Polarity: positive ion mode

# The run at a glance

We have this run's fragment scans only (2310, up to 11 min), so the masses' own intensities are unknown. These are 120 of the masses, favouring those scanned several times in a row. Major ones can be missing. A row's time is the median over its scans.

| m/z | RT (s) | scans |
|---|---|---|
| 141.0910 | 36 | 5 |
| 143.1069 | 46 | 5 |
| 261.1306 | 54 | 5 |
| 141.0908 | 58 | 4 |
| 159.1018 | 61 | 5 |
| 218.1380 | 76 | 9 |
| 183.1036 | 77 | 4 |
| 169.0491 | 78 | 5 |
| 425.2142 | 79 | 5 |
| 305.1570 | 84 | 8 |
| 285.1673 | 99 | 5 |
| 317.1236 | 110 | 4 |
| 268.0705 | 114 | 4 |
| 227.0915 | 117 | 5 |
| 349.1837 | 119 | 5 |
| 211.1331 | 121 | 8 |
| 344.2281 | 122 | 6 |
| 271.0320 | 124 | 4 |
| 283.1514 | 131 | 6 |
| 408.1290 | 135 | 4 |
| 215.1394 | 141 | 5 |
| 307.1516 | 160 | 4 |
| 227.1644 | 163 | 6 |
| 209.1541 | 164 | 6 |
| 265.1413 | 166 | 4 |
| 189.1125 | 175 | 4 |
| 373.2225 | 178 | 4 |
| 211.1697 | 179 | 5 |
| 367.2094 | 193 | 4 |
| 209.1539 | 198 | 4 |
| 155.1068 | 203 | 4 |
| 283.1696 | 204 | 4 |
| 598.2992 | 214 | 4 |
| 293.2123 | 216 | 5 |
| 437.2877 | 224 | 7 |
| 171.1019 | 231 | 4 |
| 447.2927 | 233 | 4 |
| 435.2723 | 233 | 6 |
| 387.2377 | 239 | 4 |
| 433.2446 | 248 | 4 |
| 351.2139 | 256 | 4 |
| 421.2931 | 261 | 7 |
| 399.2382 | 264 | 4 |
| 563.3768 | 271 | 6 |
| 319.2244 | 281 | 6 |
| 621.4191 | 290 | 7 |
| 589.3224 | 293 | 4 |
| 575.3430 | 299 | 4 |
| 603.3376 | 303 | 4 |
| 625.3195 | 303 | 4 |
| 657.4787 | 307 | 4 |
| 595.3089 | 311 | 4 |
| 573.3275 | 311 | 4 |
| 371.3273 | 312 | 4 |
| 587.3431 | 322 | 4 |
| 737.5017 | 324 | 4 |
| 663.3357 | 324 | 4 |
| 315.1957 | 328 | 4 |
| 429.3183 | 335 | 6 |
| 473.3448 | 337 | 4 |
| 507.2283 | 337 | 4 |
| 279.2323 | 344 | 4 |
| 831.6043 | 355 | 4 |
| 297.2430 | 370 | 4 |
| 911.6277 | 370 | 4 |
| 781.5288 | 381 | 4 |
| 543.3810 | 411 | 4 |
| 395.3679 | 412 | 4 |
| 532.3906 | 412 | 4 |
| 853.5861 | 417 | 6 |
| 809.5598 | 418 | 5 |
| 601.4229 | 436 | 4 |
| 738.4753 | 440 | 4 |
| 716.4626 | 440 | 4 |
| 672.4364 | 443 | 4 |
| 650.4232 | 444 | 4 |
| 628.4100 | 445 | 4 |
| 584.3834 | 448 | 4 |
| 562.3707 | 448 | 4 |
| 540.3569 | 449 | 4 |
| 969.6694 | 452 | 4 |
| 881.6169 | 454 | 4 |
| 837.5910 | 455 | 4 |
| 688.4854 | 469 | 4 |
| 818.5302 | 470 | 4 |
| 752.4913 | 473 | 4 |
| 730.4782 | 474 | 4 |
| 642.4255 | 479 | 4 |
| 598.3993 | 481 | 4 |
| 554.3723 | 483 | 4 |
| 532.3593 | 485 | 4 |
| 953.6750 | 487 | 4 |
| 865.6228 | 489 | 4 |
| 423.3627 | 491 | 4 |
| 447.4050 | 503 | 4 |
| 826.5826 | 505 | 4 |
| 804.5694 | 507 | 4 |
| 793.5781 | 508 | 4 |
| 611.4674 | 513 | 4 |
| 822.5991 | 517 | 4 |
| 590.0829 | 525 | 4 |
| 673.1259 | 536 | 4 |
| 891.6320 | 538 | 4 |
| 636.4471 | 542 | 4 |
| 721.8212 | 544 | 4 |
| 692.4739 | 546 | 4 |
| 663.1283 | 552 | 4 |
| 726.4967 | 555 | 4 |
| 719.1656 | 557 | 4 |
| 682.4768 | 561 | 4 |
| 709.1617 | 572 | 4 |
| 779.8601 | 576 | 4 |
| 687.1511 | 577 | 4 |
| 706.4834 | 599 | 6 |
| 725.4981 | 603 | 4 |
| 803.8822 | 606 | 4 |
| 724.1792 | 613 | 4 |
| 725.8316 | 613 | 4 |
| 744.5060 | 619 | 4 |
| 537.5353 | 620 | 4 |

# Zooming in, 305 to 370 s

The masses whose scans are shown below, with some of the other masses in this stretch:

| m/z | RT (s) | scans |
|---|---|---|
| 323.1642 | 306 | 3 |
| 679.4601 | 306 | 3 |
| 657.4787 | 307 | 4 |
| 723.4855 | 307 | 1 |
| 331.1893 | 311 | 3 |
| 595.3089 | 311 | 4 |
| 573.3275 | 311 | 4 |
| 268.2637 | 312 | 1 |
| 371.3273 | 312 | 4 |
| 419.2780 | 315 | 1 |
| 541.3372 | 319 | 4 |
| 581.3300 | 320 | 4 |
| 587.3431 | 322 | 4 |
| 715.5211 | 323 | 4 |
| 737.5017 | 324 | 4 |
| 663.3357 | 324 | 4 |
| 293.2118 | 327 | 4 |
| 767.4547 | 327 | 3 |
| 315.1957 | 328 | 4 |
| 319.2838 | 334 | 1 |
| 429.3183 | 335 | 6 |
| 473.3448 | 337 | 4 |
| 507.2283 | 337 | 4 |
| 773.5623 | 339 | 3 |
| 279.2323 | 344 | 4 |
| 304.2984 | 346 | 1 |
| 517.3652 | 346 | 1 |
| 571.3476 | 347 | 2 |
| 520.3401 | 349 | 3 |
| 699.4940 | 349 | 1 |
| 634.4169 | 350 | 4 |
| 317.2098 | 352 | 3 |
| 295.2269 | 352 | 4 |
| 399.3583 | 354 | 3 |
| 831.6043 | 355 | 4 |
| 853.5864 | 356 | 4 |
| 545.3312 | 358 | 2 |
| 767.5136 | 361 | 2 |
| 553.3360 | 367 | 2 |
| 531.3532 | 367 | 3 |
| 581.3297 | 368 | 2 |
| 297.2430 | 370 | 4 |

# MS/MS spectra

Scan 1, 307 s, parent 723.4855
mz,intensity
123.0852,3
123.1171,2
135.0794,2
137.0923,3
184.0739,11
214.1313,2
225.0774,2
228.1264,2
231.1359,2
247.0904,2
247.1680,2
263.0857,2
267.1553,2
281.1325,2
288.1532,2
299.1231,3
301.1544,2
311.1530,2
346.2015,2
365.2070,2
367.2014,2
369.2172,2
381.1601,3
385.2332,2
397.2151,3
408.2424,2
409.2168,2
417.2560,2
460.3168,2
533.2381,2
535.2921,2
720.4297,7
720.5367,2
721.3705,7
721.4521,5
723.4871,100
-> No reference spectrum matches. No confident formula. Low-mass fragments fit 123.1171 C9H15+.

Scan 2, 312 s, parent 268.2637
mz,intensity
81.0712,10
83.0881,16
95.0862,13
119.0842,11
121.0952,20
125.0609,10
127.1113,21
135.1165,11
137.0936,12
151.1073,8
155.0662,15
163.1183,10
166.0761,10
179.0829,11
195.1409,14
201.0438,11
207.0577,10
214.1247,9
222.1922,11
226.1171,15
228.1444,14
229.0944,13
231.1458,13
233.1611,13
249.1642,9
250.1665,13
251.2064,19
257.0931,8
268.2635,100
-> Best ion formula, uncertain: C17H34NO+.

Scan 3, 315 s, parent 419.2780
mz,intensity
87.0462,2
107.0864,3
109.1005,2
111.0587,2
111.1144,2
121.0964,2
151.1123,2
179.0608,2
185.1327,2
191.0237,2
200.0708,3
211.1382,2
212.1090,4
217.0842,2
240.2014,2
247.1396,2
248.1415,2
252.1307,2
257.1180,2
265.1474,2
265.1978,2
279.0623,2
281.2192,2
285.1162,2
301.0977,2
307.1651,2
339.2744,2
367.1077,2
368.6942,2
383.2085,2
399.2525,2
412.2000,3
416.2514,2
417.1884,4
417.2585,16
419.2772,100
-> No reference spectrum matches. No confident formula. Low-mass fragments fit 151.1123 C10H15O+, 107.0864 C8H11+.

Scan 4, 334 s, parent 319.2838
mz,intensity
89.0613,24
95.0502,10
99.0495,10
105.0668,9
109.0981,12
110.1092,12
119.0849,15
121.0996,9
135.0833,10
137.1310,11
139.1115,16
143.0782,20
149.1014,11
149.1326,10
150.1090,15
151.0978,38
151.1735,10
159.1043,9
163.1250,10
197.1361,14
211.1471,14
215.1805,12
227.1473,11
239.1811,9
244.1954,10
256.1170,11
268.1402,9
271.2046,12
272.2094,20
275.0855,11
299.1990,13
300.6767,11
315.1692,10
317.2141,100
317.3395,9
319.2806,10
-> Best ion formula, uncertain: C18H39O4+. A better scan would help confirm this. Much of the strong signal is not assigned to this ion.

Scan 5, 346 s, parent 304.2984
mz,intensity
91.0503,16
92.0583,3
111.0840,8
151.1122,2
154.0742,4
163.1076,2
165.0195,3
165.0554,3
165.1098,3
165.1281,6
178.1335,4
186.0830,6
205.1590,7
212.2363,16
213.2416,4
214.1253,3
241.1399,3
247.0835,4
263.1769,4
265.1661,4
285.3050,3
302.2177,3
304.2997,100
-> Ion formula C21H38N+; adduct and structure open. A better scan would help confirm this.

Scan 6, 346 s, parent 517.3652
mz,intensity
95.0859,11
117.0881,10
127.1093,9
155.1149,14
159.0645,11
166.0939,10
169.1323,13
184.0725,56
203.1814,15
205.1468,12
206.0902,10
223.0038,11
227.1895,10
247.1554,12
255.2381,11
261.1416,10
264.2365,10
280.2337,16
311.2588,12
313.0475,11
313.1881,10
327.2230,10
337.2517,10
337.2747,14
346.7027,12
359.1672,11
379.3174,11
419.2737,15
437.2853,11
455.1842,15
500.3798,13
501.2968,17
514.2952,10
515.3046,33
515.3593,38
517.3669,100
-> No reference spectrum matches. No confident formula. Low-mass fragments fit 95.0859 C7H11+.

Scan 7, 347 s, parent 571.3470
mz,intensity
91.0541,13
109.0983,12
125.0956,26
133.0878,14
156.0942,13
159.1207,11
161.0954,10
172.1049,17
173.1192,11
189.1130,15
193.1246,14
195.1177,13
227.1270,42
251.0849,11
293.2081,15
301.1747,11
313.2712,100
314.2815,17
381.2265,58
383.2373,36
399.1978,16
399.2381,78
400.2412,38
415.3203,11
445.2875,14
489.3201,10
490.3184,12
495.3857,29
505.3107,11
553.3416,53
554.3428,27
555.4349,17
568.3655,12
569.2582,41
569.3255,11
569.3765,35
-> Best ion formula, uncertain: C30H51O10+.

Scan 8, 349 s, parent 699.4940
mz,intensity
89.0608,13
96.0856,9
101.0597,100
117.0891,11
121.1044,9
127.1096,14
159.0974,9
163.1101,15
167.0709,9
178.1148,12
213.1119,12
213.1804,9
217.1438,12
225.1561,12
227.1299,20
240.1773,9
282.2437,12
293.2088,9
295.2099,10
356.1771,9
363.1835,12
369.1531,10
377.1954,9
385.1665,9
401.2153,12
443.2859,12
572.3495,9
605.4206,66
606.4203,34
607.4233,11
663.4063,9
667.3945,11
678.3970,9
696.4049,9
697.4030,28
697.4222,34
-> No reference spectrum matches. No confident formula. Low-mass fragments fit 167.0709 C9H11O3+, 101.0597 C5H9O2+.

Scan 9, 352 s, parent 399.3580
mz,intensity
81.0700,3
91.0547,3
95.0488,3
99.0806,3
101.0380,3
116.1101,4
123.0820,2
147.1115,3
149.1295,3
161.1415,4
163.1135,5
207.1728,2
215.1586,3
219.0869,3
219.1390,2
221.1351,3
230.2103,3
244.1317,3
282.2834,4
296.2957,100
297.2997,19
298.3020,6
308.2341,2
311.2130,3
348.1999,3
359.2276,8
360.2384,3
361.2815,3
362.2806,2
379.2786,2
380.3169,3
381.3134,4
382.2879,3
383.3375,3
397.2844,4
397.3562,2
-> Likely formula C23H46N2O3 ([M+H]+, ion C23H47N2O3+). Class: Carboxylic acids and derivatives.
Assigned peaks: 296.2957: C19H38NO+
Candidates for C23H46N2O3 [M+H]+, with the chance of each: pendecamaine, CCCCCCCCCCCCCCCC(=O)NCCC[N+](C)(C)CC(=O)[O-] 47% | none of these 53%

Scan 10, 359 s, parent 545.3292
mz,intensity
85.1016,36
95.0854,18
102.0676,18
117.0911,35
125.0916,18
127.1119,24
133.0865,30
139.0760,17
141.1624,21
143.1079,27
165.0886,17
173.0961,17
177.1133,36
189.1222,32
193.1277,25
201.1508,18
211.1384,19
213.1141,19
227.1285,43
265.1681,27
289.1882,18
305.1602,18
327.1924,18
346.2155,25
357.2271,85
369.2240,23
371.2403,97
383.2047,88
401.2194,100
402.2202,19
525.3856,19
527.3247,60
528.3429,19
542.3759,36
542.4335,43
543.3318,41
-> Best ion formula, uncertain: C28H49O10+. A better scan would help confirm this.

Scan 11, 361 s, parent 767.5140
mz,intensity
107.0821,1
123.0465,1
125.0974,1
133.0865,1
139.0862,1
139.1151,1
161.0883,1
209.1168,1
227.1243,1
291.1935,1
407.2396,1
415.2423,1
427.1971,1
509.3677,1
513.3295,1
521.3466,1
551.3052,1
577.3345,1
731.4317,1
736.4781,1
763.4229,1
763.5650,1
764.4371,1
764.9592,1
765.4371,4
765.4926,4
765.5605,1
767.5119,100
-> Best ion formula, uncertain: C37H76NaO14+. This ion alone may not settle the call.

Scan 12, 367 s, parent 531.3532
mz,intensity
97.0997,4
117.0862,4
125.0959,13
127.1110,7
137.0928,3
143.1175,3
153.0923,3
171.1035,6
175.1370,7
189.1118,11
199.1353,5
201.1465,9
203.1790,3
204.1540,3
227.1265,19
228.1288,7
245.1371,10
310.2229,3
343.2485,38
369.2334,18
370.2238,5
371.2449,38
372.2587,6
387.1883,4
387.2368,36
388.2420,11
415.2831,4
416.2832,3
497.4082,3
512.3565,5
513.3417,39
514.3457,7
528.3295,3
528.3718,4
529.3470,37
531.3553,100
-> Best ion formula, uncertain: C28H51O9+. This spectrum alone may not be enough to confirm it.
Assigned peaks: 125.0959: C8H13O+ | 127.1110: C8H15O+ | 189.1118: C9H17O4+ | 203.1790: C15H23+ | 343.2485: C19H35O5+ | 371.2449: C20H35O6+ | 387.2368: C20H35O7+ | 415.2831: C26H39O4+ | 513.3417: C28H49O8+ (H2O lost) | 531.3553: C28H51O9+ (precursor)

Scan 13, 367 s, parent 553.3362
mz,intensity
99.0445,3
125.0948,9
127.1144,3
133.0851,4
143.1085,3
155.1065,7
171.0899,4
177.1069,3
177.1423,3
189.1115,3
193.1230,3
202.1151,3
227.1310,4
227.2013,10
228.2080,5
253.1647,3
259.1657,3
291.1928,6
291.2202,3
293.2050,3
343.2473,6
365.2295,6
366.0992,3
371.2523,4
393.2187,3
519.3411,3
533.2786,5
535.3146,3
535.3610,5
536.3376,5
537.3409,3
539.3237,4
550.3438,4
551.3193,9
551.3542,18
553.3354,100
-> Best ion formula, uncertain: C30H49O9+. A better scan would help confirm this.

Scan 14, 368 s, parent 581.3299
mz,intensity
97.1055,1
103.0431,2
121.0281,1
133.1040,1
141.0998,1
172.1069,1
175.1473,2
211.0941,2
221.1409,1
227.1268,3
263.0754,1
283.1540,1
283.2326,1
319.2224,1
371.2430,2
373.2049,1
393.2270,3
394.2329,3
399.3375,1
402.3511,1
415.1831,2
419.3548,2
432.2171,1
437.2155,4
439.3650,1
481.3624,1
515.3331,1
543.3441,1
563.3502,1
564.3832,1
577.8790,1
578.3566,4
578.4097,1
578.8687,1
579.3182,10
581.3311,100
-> Ion formula C29H50NaO10+; adduct and structure open. A better scan would help confirm this.

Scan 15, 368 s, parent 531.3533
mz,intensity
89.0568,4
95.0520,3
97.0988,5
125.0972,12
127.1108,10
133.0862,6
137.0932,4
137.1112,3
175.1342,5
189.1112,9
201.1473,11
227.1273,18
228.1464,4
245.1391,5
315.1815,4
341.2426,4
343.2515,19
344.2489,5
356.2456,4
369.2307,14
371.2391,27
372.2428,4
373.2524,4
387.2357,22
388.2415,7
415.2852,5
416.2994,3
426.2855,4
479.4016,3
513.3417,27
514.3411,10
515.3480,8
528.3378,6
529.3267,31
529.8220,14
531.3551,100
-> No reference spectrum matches. No confident formula. Low-mass fragments fit 133.0862 C6H13O3+. Commonly read as 133.0862 (polyethylene glycol unit), though other structures fit.

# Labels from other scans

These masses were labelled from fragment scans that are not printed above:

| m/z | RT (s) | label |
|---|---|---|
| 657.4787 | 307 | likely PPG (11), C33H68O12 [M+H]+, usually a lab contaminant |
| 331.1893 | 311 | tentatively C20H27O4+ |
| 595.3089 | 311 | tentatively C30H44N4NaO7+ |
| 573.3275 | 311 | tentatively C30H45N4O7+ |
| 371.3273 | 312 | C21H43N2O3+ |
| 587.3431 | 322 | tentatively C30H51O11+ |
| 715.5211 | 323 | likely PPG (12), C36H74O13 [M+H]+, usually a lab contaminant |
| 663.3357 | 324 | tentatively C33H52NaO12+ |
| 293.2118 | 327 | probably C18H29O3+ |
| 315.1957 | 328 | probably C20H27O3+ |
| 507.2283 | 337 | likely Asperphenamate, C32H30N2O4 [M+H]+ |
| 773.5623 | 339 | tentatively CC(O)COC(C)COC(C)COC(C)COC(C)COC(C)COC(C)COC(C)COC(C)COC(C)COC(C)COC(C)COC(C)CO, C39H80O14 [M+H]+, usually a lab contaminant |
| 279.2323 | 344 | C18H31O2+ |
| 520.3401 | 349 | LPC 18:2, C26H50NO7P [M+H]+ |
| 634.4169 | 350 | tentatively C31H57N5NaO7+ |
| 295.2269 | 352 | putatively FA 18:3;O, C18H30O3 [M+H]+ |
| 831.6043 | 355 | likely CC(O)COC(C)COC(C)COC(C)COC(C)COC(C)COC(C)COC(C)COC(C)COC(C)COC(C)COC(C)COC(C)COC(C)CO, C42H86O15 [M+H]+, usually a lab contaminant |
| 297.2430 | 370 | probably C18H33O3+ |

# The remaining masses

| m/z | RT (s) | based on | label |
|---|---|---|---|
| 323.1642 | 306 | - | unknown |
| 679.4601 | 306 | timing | probably [M+Na]+ of the molecule that gives 657.4787 (likely PPG (11)), usually a lab contaminant |
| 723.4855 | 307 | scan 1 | unknown |
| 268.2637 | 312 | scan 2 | tentatively C17H34NO+ |
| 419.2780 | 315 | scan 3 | unknown |
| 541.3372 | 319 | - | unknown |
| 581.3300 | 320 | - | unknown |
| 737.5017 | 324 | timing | probably [M+Na]+ of the molecule that gives 715.5211 (likely PPG (12)), usually a lab contaminant |
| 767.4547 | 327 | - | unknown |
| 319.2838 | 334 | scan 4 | tentatively C18H39O4+ (the spectrum may be mixed) |
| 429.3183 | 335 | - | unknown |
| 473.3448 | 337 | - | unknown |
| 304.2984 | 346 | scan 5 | probably C21H38N+ |
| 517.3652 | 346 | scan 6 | unknown |
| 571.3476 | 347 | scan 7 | tentatively C30H51O10+ |
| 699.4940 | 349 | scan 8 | unknown |
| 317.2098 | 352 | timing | probably [M+Na]+ of the molecule that gives 295.2269 (putatively FA 18:3;O) |
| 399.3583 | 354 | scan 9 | probably C23H46N2O3 [M+H]+ |
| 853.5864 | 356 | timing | probably [M+Na]+ of the molecule that gives 831.6043 (C42H86O15), usually a lab contaminant |
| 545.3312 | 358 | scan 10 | tentatively C28H49O10+ |
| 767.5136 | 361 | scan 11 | tentatively C37H76NaO14+, in a PEG-type series, so probably a contaminant |
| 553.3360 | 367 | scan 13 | tentatively C30H49O9+ |
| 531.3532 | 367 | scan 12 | tentatively C28H51O9+ |
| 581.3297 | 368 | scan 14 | probably C29H50NaO10+ |

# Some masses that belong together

- At 307 s, 2 masses probably come from one molecule, likely PPG (11) (C33H68O12), usually a lab contaminant: 657.4787 [M+H]+ and 679.4601 [M+Na]+.
- At 323 s, 2 masses probably come from one molecule, likely PPG (12) (C36H74O13), usually a lab contaminant: 715.5211 [M+H]+ and 737.5017 [M+Na]+.
- At 352 s, 2 masses probably come from one molecule, putatively FA 18:3;O (C18H30O3): 295.2269 [M+H]+ and 317.2098 [M+Na]+.
- At 355 s, 2 masses probably come from one molecule, likely CC(O)COC(C)COC(C)COC(C)COC(C)COC(C)COC(C)COC(C)COC(C)COC(C)COC(C)COC(C)COC(C)COC(C)CO (C42H86O15), usually a lab contaminant: 831.6043 [M+H]+ and 853.5864 [M+Na]+.